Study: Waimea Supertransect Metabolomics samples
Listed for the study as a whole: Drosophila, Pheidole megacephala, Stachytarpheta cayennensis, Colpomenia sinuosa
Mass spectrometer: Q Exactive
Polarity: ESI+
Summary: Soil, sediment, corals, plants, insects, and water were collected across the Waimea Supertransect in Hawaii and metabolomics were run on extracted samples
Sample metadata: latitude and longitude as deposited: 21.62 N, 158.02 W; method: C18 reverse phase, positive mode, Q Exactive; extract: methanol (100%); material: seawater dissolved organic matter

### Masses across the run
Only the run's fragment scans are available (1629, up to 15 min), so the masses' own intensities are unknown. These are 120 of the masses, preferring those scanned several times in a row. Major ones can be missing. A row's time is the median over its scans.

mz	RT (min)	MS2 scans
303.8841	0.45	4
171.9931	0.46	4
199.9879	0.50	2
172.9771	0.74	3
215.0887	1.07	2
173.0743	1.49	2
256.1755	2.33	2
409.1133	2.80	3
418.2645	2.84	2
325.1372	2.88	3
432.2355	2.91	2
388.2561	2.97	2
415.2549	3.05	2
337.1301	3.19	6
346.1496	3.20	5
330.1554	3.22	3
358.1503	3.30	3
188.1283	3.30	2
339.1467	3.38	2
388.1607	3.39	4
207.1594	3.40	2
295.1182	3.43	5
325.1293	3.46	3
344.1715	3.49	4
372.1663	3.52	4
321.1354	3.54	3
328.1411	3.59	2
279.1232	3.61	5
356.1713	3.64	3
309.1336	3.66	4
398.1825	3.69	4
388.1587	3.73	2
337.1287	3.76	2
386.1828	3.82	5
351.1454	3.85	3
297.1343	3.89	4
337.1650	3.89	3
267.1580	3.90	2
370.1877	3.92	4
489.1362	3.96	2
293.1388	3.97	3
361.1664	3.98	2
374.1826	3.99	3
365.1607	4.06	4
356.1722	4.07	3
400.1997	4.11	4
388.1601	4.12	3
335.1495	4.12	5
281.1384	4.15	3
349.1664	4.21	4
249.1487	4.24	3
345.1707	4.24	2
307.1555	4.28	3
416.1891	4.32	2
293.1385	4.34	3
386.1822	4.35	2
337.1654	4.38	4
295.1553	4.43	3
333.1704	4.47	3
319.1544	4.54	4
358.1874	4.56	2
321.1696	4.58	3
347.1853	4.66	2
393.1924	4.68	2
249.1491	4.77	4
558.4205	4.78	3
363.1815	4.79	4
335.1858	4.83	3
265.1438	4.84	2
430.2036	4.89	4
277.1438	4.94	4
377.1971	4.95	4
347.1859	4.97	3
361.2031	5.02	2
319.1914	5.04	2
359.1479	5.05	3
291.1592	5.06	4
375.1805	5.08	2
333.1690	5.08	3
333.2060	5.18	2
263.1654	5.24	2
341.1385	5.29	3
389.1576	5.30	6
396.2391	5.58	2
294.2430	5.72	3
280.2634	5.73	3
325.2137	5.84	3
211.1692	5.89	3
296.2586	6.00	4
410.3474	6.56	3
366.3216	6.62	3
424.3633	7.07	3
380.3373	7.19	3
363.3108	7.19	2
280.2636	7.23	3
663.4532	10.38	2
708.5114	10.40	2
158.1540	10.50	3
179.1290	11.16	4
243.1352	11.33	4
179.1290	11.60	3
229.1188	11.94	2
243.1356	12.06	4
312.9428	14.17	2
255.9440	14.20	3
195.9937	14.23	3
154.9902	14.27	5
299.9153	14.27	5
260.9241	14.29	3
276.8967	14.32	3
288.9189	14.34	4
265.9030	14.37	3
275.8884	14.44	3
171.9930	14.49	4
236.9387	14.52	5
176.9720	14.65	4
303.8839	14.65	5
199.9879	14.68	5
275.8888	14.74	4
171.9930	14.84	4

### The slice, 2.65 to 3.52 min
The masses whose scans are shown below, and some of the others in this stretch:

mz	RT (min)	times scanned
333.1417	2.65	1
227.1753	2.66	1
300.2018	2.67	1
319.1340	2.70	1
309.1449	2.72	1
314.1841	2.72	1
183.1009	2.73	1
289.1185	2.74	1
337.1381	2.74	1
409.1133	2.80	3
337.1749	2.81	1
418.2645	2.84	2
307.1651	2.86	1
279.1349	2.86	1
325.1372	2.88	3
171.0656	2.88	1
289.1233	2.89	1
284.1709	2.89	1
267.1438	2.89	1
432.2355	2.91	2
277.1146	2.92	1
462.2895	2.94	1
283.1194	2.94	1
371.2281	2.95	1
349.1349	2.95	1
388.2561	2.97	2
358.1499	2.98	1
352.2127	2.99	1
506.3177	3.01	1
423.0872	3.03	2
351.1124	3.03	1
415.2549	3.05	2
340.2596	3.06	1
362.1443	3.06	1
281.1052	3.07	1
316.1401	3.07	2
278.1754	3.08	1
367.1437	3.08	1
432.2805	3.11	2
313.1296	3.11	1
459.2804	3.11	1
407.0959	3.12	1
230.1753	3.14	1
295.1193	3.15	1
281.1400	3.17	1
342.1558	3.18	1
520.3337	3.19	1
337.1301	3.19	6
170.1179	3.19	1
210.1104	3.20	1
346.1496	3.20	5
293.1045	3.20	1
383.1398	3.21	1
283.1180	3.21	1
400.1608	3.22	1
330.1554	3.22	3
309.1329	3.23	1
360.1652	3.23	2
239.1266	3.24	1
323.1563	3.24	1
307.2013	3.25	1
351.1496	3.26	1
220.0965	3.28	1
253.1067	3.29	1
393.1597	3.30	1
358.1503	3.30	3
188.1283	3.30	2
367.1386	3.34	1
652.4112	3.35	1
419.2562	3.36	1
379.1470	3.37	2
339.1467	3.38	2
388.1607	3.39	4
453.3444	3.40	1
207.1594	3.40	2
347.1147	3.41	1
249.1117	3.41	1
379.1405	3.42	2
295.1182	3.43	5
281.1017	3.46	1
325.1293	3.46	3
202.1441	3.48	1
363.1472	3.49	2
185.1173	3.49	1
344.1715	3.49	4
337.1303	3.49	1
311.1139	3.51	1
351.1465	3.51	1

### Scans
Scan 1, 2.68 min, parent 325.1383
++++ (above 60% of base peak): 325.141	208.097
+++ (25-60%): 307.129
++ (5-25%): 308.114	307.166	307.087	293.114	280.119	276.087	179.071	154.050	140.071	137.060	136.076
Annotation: Ion formula C15H21N2O6+; adduct and structure open. This scan alone may not settle the call.
Peak assignments: 325.141 precursor; 308.114 C15H18NO6+ (loss of NH3); 307.129 C15H19N2O5+ (loss of H2O); 293.114 C14H17N2O5+ (loss of CH4O); 280.119 C14H18NO5+ (loss of CH3NO); 276.087 C14H14NO5+; 208.097 C11H14NO3+; 179.071 C10H11O3+; 154.050 C7H8NO3+; 140.071 C7H10NO2+; 137.060 C8H9O2+; 136.076 C8H10NO+

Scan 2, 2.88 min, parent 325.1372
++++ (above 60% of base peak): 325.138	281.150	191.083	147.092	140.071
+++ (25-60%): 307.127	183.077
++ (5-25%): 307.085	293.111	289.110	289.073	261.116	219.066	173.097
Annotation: Precursor loses H2O to 307.127, CH4O to 293.111. Small ions: 147.092 C9H11N2+. Tentative formulas, best first: C13H22N2NaO6+, score 0.41. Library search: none.

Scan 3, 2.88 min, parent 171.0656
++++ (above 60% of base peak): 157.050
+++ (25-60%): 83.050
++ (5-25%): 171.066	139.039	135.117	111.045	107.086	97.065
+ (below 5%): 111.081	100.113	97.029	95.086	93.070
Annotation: C8H11O4+; most likely C8H10O4 as [M+H]+. No structure assigned.
Peak assignments: 171.066 precursor; 157.050 C7H9O4+ (loss of CH2); 139.039 C7H7O3+ (loss of CH4O); 111.045 C6H7O2+ (loss of C2H4O2); 97.065 C6H9O+ (loss of C2H2O3); 97.029 C5H5O2+ (loss of C3H6O2); 93.070 C7H9+ (loss of CH2O4); 83.050 C5H7O+ (loss of C3H4O3)

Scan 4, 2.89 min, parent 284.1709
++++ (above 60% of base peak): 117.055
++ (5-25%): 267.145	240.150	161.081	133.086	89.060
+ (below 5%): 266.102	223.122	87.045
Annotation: [M+NH4]+ of C11H22O7; best candidate, uncertain: COC(=O)COCCOCCOCCOCCO. Likely class: Carboxylic acids and derivatives.
Structure candidates for C11H22O7 [M+NH4]+, most likely first: COC(=O)COCCOCCOCCOCCO 0.68; not listed 0.32
Peak assignments: 267.145 C11H23O7+ (loss of NH3); 133.086 C6H13O3+; 117.055 C5H9O3+; 89.060 C4H9O2+

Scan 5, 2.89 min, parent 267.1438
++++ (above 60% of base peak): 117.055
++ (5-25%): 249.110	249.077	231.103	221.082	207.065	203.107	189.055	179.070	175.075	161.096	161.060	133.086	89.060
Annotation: Elutes with scan 4, and the two masses fit one molecule, C11H22O7, as [M+NH4]+ there and [M+H]+ here. So this ion is probably C11H23O7+.

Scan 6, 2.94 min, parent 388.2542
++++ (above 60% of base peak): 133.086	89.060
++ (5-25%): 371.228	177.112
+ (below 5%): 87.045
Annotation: Octaethylene glycol, OCCOCCOCCOCCOCCOCCOCCOCCO; C16H34O9, [M+NH4]+. No standard was run.
Structure candidates for C16H34O9 [M+NH4]+, most likely first: Octaethylene glycol, OCCOCCOCCOCCOCCOCCOCCOCCO 0.91; not listed 0.09
Peak assignments: 371.228 C16H35O9+ (loss of NH3); 177.112 C8H17O4+ (*CCOCCOCCOCCO); 133.086 C6H13O3+ (*CCOCCOCCO); 89.060 C4H9O2+ (*CCOCCO)

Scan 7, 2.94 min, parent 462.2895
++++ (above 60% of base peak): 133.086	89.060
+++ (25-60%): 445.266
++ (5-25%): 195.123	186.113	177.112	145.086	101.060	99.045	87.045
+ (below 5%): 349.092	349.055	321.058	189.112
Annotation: C19H44NO11+; most likely C19H40O11 as [M+NH4]+. No structure assigned.
Structure candidates for C19H40O11 [M+NH4]+, most likely first: OCCOCCOCCOCCOCC(O)COCCOCCOCCOCCO (in silico) 0.06; OCCOCCOCCOCCOCCOCC(O)COCCOCCOCCO (in silico) 0.05; not listed 0.89
Peak assignments: 445.266 C19H41O11+ (loss of NH3); 195.123 C8H19O5+; 189.112 C9H17O4+; 186.113 C9H16NO3+; 177.112 C8H17O4+; 145.086 C7H13O3+; 133.086 C6H13O3+; 101.060 C5H9O2+; 99.045 C5H7O2+; 89.060 C4H9O2+; 87.045 C4H7O2+

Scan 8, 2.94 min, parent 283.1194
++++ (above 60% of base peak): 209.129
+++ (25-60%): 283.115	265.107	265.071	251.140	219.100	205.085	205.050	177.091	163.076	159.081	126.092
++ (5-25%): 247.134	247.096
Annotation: Ion formula probably C14H19O6+. This scan alone may not settle the call.
Structure candidates for C14H18O6 [M+H]+, most likely first: CC1CCC2C(=O)C(=O)OC3OC4(C)CCC1C32OO4 0.27; CC1C(=O)OC2OC3(C)CCC4CC(=O)CC1C42OO3 0.06; not listed 0.67
Peak assignments: 247.096 C14H15O4+ (loss of 2 H2O); 205.050 C11H9O4+; 177.091 C11H13O2+; 163.076 C10H11O2+; 159.081 C11H11O+

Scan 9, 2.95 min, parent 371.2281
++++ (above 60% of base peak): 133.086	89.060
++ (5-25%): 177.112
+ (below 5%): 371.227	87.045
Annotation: Appears at about the same time as scan 6, and the two masses fit one molecule, C16H34O9, as [M+NH4]+ there and [M+H]+ here. That would make the ion C16H35O9+.
Peak assignments: 371.227 precursor; 177.112 C8H17O4+; 133.086 C6H13O3+; 89.060 C4H9O2+; 87.045 C4H7O2+

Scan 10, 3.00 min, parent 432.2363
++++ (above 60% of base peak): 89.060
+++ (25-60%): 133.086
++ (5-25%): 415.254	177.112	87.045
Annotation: Small ions: 89.060 C4H9O2+, 87.045 C4H7O2+. Commonly read as 89.060 (polyethylene glycol unit), though other structures fit. Tentative formulas, best first: C17H39NO9P+, score 0.12. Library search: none.

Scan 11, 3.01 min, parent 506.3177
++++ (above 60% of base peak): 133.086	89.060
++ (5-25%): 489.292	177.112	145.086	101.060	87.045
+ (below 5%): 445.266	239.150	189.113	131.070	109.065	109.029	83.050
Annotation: C21H48NO12+; most likely C21H44O12 as [M+NH4]+. No structure assigned.
Structure candidates for C21H44O12 [M+NH4]+, most likely first: OCCOCCOCCOCCOCCOCC(O)COCCOCCOCCOCCO (in silico) 0.06; OCCOCCOCCOCCOCCOCCOCC(O)COCCOCCOCCO (in silico) 0.06; not listed 0.88
Peak assignments: 489.292 C21H45O12+ (loss of NH3); 445.266 C19H41O11+ (loss of C2H7NO); 239.150 C10H23O6+; 189.113 C9H17O4+; 177.112 C8H17O4+; 145.086 C7H13O3+; 133.086 C6H13O3+; 131.070 C6H11O3+; 101.060 C5H9O2+; 89.060 C4H9O2+; 87.045 C4H7O2+; 83.050 C5H7O+

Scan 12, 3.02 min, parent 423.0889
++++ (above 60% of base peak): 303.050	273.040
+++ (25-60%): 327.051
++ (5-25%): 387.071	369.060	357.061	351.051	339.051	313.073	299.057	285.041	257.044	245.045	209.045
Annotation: Precursor loses 2 H2O to 387.071, 3 H2O to 369.060. No confident formula. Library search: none.

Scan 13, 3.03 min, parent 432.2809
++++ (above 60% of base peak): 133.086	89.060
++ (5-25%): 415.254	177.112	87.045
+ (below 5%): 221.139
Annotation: [M+NH4]+ of C18H38O10, probably Nonaethylene glycol, OCCOCCOCCOCCOCCOCCOCCOCCOCCO.
Structure candidates for C18H38O10 [M+NH4]+, most likely first: Nonaethylene glycol, OCCOCCOCCOCCOCCOCCOCCOCCOCCO 0.88; not listed 0.12
Peak assignments: 415.254 C18H39O10+ (loss of NH3); 177.112 C8H17O4+ (*CCOCCOCCOCCO); 133.086 C6H13O3+ (*CCOCCOCCO); 89.060 C4H9O2+ (*CCOCCO); 87.045 C4H7O2+

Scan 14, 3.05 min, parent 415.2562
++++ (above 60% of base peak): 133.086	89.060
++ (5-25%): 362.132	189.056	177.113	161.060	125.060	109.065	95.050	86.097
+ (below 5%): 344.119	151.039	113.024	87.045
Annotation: Elutes with scan 13, and together they fit one molecule, C18H38O10, as [M+NH4]+ there and [M+H]+ here. [M+H]+ of C18H38O10, probably Nonaethylene glycol, OCCOCCOCCOCCOCCOCCOCCOCCOCCO. This scan alone may not settle the call.
Structure candidates for C18H38O10 [M+H]+, most likely first: Nonaethylene glycol, OCCOCCOCCOCCOCCOCCOCCOCCOCCO 0.86; not listed 0.14
Peak assignments: 189.056 C11H9O3+; 177.113 C8H17O4+ (*CCOCCOCCOCCO); 161.060 C10H9O2+; 151.039 C8H7O3+; 133.086 C6H13O3+ (*CCOCCOCCO); 125.060 C7H9O2+; 113.024 C5H5O3+; 109.065 C7H9O+; 95.050 C6H7O+; 89.060 C4H9O2+ (*CCOCCO); 87.045 C4H7O2+

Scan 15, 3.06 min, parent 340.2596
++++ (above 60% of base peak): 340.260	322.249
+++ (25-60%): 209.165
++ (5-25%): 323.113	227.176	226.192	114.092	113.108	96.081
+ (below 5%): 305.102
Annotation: [M+H]+ of C18H33N3O3; best candidate, uncertain: O=C1CCCCCNC(=O)CCCCCNC(=O)CCCCCN1.
Structure candidates, most likely first: O=C1CCCCCNC(=O)CCCCCNC(=O)CCCCCN1 as [M+H]+ 0.68; 6-[6-(6-aminohexanoylamino)hexanoylamino]hexanoic acid, NCCCCCC(=O)NCCCCCC(=O)NCCCCCC(=O)O as [M+H-H2O]+ 0.03; not listed 0.29
Peak assignments: 340.260 precursor; 322.249 C18H32N3O2+ (loss of H2O); 227.176 C12H23N2O2+; 226.192 C12H24N3O+; 209.165 C12H21N2O+; 114.092 C6H12NO+; 113.108 C6H13N2+; 96.081 C6H10N+

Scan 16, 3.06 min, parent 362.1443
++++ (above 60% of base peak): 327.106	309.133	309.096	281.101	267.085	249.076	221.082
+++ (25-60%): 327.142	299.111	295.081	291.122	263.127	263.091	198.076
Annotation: Ion formula probably C15H24NO9+. This scan alone may not settle the call.
Peak assignments: 309.096 C15H17O7+ (loss of 2 H2O + NH3); 295.081 C14H15O7+; 263.091 C14H15O5+; 249.076 C13H13O5+; 221.082 C12H13O4+; 198.076 C9H12NO4+

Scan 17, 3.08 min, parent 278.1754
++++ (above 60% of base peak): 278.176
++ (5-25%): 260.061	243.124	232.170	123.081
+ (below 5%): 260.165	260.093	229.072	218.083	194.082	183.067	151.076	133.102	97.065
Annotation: C16H24NO3+; most likely C16H23NO3 as [M+H]+. No structure assigned. This scan alone may not settle the call.
Peak assignments: 278.176 precursor; 260.165 C16H22NO2+ (loss of H2O); 232.170 C15H22NO+ (loss of CH2O2); 194.082 C10H12NO3+ (loss of C6H12); 151.076 C9H11O2+; 133.102 C10H13+; 123.081 C8H11O+; 97.065 C6H9O+

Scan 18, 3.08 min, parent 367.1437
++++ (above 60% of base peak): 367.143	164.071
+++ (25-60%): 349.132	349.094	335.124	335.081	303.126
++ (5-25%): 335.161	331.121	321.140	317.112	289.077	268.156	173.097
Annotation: Precursor loses CH2O2 to 321.140. No confident formula. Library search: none.

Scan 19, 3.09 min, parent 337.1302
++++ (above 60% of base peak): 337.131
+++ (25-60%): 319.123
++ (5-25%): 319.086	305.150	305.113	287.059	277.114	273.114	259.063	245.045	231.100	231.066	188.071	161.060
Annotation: Precursor loses CH2O2 + H2O to 273.114. No confident formula. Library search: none.

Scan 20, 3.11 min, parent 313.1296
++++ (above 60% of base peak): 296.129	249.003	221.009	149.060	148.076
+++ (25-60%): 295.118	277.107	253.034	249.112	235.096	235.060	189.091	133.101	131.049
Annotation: C15H21O7+; most likely C15H20O7 as [M+H]+. No structure assigned. This scan alone may not settle the call.
Peak assignments: 295.118 C15H19O6+ (loss of H2O); 277.107 C15H17O5+ (loss of 2 H2O); 235.060 C12H11O5+; 189.091 C12H13O2+; 149.060 C9H9O2+; 133.101 C10H13+; 131.049 C9H7O+

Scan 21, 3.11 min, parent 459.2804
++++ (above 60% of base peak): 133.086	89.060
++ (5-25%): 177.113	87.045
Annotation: decaethylene glycol, OCCOCCOCCOCCOCCOCCOCCOCCOCCOCCO; C20H42O11, [M+H]+. No standard was run.
Structure candidates for C20H42O11 [M+H]+, most likely first: decaethylene glycol, OCCOCCOCCOCCOCCOCCOCCOCCOCCOCCO 0.91; not listed 0.09
Peak assignments: 177.113 C8H17O4+ (*CCOCCOCCOCCO); 133.086 C6H13O3+ (*CCOCCOCCO); 89.060 C4H9O2+ (*CCOCCO); 87.045 C4H7O2+

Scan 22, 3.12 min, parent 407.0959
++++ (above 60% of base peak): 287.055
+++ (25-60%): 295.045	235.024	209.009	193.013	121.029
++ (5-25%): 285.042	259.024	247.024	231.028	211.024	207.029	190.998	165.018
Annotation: Reads as metal adduct ion.

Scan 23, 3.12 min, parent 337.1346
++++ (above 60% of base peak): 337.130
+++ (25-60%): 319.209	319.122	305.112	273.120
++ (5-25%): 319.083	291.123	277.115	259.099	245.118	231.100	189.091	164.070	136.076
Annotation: Precursor loses C2H4O2 to 277.115, CH2O2 + H2O to 273.120. No confident formula. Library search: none.

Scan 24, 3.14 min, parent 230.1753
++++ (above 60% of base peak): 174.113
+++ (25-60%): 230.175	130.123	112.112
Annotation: [M+H]+ of C12H23NO3, probably Icaridin, CCC(C)OC(=O)N1CCCCC1CCO.
Structure candidates for C12H23NO3 [M+H]+, most likely first: Icaridin, CCC(C)OC(=O)N1CCCCC1CCO 0.81; not listed 0.19
Peak assignments: 230.175 precursor; 174.113 C8H16NO3+ (*OC(=O)N1CCCCC1CCO); 130.123 C7H16NO+ (*N1CCCCC1CCO); 112.112 C7H14N+

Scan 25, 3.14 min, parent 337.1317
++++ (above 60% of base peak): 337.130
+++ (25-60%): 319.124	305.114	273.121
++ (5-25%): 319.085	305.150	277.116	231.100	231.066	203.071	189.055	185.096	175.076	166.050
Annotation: No confident formula. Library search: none.

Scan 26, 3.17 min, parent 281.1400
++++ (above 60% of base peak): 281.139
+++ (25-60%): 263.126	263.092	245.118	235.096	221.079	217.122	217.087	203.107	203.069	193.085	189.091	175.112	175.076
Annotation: C15H21O5+; most likely C15H20O5 as [M+H]+. No structure assigned.
Peak assignments: 281.139 precursor; 245.118 C15H17O3+ (loss of 2 H2O); 235.096 C13H15O4+ (loss of C2H6O); 217.087 C13H13O3+; 203.107 C13H15O2+ (loss of C2H6O3); 189.091 C12H13O2+ (loss of C3H8O3); 175.112 C12H15O+; 175.076 C11H11O2+

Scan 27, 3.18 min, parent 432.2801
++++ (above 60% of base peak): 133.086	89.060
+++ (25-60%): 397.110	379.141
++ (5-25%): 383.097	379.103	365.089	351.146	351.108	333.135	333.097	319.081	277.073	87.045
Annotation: Ion formula probably C18H42NO10+. This scan alone may not settle the call. Much of the strong signal is not assigned to this ion.

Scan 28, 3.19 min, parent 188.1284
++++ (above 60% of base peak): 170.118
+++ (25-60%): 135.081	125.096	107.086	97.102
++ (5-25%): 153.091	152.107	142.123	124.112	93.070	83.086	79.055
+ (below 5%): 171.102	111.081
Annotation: [M+H]+ of C9H17NO3; best candidate, uncertain: 9-amino-9-oxononanoic acid, NC(=O)CCCCCCCC(=O)O.
Structure candidates for C9H17NO3 [M+H]+, most likely first: 9-amino-9-oxononanoic acid, NC(=O)CCCCCCCC(=O)O 0.53; 8-amino-7-oxononanoic acid, CC(N)C(=O)CCCCCC(=O)O 0.07; 8-amino-2-methyl-8-oxooctanoic acid, CC(CCCCCC(N)=O)C(=O)O 0.05; not listed 0.35
Peak assignments: 170.118 C9H16NO2+ (loss of H2O); 153.091 C9H13O2+ (loss of H2O + NH3); 152.107 C9H14NO+ (loss of 2 H2O); 142.123 C8H16NO+ (loss of CH2O2); 135.081 C9H11O+ (loss of 2 H2O + NH3); 125.096 C8H13O+ (loss of CH5NO2); 124.112 C8H14N+ (loss of CH2O2 + H2O); 111.081 C7H11O+ (loss of C2H7NO2); 107.086 C8H11+; 97.102 C7H13+ (loss of C2H5NO3); 93.070 C7H9+; 83.086 C6H11+; 79.055 C6H7+

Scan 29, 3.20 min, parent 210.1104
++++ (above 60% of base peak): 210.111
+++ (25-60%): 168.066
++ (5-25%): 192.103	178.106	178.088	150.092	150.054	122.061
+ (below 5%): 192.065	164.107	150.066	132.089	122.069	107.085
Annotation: Ion formula C9H17NNaO3+; adduct and structure open. Another ion of the same compound would help confirm this.

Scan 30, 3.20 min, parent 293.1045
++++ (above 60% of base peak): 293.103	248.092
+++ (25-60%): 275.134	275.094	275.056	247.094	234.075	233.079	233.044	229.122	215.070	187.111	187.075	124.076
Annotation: Reads as calcium adduct ion (CaC12H22O4Na+).

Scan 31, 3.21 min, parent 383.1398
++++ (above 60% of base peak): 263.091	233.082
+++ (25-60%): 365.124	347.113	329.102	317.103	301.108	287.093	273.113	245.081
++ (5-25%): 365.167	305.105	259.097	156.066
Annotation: No confident formula. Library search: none.

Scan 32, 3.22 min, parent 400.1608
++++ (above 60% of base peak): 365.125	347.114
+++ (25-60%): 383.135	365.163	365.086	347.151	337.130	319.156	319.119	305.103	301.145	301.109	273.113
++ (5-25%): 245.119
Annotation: C18H26NO9+; most likely C18H22O9 as [M+NH4]+. No structure assigned. This scan alone may not settle the call.
Peak assignments: 383.135 C18H23O9+ (loss of NH3); 365.125 C18H21O8+ (loss of H2O + NH3); 347.114 C18H19O7+ (loss of 2 H2O + NH3); 337.130 C17H21O7+ (loss of CH5NO2); 319.119 C17H19O6+; 305.103 C16H17O6+; 301.109 C17H17O5+; 273.113 C16H17O4+; 245.119 C15H17O3+

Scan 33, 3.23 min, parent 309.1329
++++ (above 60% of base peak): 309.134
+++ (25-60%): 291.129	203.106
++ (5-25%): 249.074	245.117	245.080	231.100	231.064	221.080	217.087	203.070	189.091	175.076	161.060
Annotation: Ion formula probably C16H21O6+.
Structure candidates for C16H20O6 [M+H]+, most likely first: Cornexistin, CC=C1CC2=C(C(=O)OC2=O)C(CCC)C(O)C(=O)CC1O 0.18; not listed 0.82
Peak assignments: 309.134 precursor; 245.117 C15H17O3+ (loss of CH2O2 + H2O); 217.087 C13H13O3+ (loss of C3H8O3); 203.070 C12H11O3+; 189.091 C12H13O2+; 175.076 C11H11O2+; 161.060 C10H9O2+

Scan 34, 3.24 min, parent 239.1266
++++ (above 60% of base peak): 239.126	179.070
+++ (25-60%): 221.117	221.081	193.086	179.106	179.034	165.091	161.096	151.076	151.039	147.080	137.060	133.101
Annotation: Precursor loses H2O to 221.117, C2H6O to 193.086, C2H4O2 to 179.106. Small ions: 133.101 C10H13+. No confident formula. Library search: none.

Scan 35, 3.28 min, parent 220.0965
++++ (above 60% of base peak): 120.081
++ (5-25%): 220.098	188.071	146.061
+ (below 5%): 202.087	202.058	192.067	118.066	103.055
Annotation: Ion formula C12H14NO3+; adduct and structure open.
Peak assignments: 220.098 precursor; 192.067 C10H10NO3+ (loss of C2H4); 188.071 C11H10NO2+ (loss of CH4O); 146.061 C9H8NO+ (loss of C3H6O2); 120.081 C8H10N+

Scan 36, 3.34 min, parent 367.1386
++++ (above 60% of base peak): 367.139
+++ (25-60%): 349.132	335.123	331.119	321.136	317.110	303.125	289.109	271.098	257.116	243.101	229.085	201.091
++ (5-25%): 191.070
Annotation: C18H23O8+; most likely C18H22O8 as [M+H]+. No structure assigned.
Peak assignments: 367.139 precursor; 349.132 C18H21O7+ (loss of H2O); 331.119 C18H19O6+ (loss of 2 H2O); 321.136 C17H21O6+ (loss of CH2O2); 303.125 C17H19O5+ (loss of CH2O2 + H2O); 289.109 C16H17O5+ (loss of C2H6O3); 271.098 C16H15O4+; 243.101 C15H15O3+; 201.091 C13H13O2+; 191.070 C11H11O3+

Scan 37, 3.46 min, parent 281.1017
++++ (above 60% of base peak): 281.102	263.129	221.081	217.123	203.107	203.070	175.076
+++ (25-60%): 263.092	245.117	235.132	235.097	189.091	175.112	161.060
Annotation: Ion formula C14H17O6+; adduct and structure open.
Peak assignments: 281.102 precursor; 263.092 C14H15O5+ (loss of H2O); 235.097 C13H15O4+ (loss of CH2O2); 221.081 C12H13O4+ (loss of C2H4O2); 203.107 C13H15O2+ (loss of CH2O4); 203.070 C12H11O3+ (loss of C2H6O3); 189.091 C12H13O2+ (loss of C2H4O4); 175.112 C12H15O+; 175.076 C11H11O2+; 161.060 C10H9O2+

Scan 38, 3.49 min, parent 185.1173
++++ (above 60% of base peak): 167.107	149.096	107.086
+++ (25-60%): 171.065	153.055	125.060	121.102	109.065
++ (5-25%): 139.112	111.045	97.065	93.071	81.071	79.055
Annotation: C10H17O3+; most likely C10H16O3 as [M+H]+. No structure assigned.
Peak assignments: 167.107 C10H15O2+ (loss of H2O); 149.096 C10H13O+ (loss of 2 H2O); 139.112 C9H15O+ (loss of CH2O2); 125.060 C7H9O2+ (loss of C3H8O); 121.102 C9H13+ (loss of CH2O2 + H2O); 111.045 C6H7O2+ (loss of C4H10O); 109.065 C7H9O+ (loss of C3H8O2); 107.086 C8H11+ (loss of C2H6O3); 97.065 C6H9O+ (loss of C4H8O2); 93.071 C7H9+ (loss of C3H8O3); 81.071 C6H9+; 79.055 C6H7+

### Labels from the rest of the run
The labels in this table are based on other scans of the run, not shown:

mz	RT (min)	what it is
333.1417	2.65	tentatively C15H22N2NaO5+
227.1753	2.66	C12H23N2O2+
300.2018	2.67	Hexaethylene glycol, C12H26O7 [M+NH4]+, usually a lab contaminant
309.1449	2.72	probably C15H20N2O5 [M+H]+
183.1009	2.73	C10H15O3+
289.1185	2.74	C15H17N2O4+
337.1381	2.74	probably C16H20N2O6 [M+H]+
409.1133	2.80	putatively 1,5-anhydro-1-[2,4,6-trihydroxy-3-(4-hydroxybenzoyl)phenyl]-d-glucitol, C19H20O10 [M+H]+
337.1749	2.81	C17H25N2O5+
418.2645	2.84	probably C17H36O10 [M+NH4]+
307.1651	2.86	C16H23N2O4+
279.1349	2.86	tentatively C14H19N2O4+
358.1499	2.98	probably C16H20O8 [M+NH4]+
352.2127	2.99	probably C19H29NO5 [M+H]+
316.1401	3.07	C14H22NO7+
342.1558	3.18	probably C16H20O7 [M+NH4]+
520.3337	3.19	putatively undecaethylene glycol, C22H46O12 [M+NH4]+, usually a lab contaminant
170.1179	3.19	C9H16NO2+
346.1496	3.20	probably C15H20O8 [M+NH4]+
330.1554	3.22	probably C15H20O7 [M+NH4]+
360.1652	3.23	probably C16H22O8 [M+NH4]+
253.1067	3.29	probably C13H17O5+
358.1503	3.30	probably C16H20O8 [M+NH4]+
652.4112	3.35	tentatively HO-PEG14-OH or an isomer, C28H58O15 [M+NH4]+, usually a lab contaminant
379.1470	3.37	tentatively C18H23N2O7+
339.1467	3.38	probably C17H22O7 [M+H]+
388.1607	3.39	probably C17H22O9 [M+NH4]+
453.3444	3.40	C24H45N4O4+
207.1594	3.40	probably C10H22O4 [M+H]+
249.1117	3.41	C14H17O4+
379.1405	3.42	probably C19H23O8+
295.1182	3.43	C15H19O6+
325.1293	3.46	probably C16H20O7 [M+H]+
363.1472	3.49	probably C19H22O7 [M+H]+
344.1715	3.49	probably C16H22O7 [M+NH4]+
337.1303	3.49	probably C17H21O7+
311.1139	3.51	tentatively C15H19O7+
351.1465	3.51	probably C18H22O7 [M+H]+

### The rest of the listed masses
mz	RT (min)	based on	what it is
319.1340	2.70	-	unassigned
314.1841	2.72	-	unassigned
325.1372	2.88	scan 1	probably C15H21N2O6+
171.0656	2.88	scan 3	probably C8H10O4 [M+H]+
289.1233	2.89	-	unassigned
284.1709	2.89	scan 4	tentatively COC(=O)COCCOCCOCCOCCO, C11H22O7 [M+NH4]+, usually a lab contaminant
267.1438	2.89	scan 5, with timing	probably [M+H]+ of the molecule that gives 284.1709 (tentatively COC(=O)COCCOCCOCCOCCO), usually a lab contaminant
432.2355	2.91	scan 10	unassigned
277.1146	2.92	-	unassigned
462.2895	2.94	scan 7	probably C19H40O11 [M+NH4]+
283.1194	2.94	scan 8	tentatively C14H19O6+
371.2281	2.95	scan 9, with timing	probably [M+H]+ of the molecule that gives 388.2561 (Octaethylene glycol), usually a lab contaminant
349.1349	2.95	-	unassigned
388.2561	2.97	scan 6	Octaethylene glycol, C16H34O9 [M+NH4]+, usually a lab contaminant
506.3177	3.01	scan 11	probably C21H44O12 [M+NH4]+
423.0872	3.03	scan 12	unassigned
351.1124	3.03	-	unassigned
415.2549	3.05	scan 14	likely Nonaethylene glycol, C18H38O10 [M+H]+, usually a lab contaminant
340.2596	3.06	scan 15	tentatively O=C1CCCCCNC(=O)CCCCCNC(=O)CCCCCN1, C18H33N3O3 [M+H]+, usually a lab contaminant
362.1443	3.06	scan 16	tentatively C15H24NO9+
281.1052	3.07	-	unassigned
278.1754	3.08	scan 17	probably C16H23NO3 [M+H]+
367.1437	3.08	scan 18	unassigned
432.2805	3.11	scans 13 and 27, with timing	probably [M+NH4]+ of the molecule that gives 415.2549 (likely Nonaethylene glycol), usually a lab contaminant
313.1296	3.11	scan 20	probably C15H20O7 [M+H]+
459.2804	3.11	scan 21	decaethylene glycol, C20H42O11 [M+H]+, usually a lab contaminant
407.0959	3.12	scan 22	probably a metal adduct ion
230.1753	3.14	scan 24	likely Icaridin, C12H23NO3 [M+H]+
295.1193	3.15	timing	probably [M+H-H2O]+ of the molecule that gives 313.1296 (C15H20O7)
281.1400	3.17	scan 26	probably C15H20O5 [M+H]+
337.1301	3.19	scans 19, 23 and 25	unassigned
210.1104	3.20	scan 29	probably C9H17NNaO3+
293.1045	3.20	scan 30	probably a calcium adduct ion
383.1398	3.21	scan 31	unassigned
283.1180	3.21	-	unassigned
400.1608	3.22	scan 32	probably C18H22O9 [M+NH4]+
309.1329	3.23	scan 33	tentatively C16H21O6+
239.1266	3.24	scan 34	unassigned
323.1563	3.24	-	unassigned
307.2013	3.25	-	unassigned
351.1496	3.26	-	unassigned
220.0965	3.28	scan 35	C12H14NO3+
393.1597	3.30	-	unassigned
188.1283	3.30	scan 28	tentatively 9-amino-9-oxononanoic acid, C9H17NO3 [M+H]+
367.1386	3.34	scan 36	probably C18H22O8 [M+H]+
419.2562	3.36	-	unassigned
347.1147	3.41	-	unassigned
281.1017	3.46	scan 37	C14H17O6+
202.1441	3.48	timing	probably [M+NH4]+ of the molecule that gives 185.1173 (C10H16O3)
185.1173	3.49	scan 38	probably C10H16O3 [M+H]+

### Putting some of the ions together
- At 2.89 min, 2 masses probably come from one molecule, tentatively COC(=O)COCCOCCOCCOCCO (C11H22O7), usually a lab contaminant: 284.1709 [M+NH4]+ and 267.1438 [M+H]+.
- At 2.97 min, 2 masses probably come from one molecule, Octaethylene glycol (C16H34O9), usually a lab contaminant: 388.2561 [M+NH4]+ and 371.2281 [M+H]+.
- At 3.05 min, 2 masses probably come from one molecule, likely Nonaethylene glycol (C18H38O10), usually a lab contaminant: 415.2549 [M+H]+ and 432.2805 [M+NH4]+.
- At 3.11 min, 2 masses probably come from one molecule, C15H20O7: 313.1296 [M+H]+ and 295.1193 [M+H-H2O]+.
- At 3.49 min, 2 masses probably come from one molecule, C10H16O3: 185.1173 [M+H]+ and 202.1441 [M+NH4]+.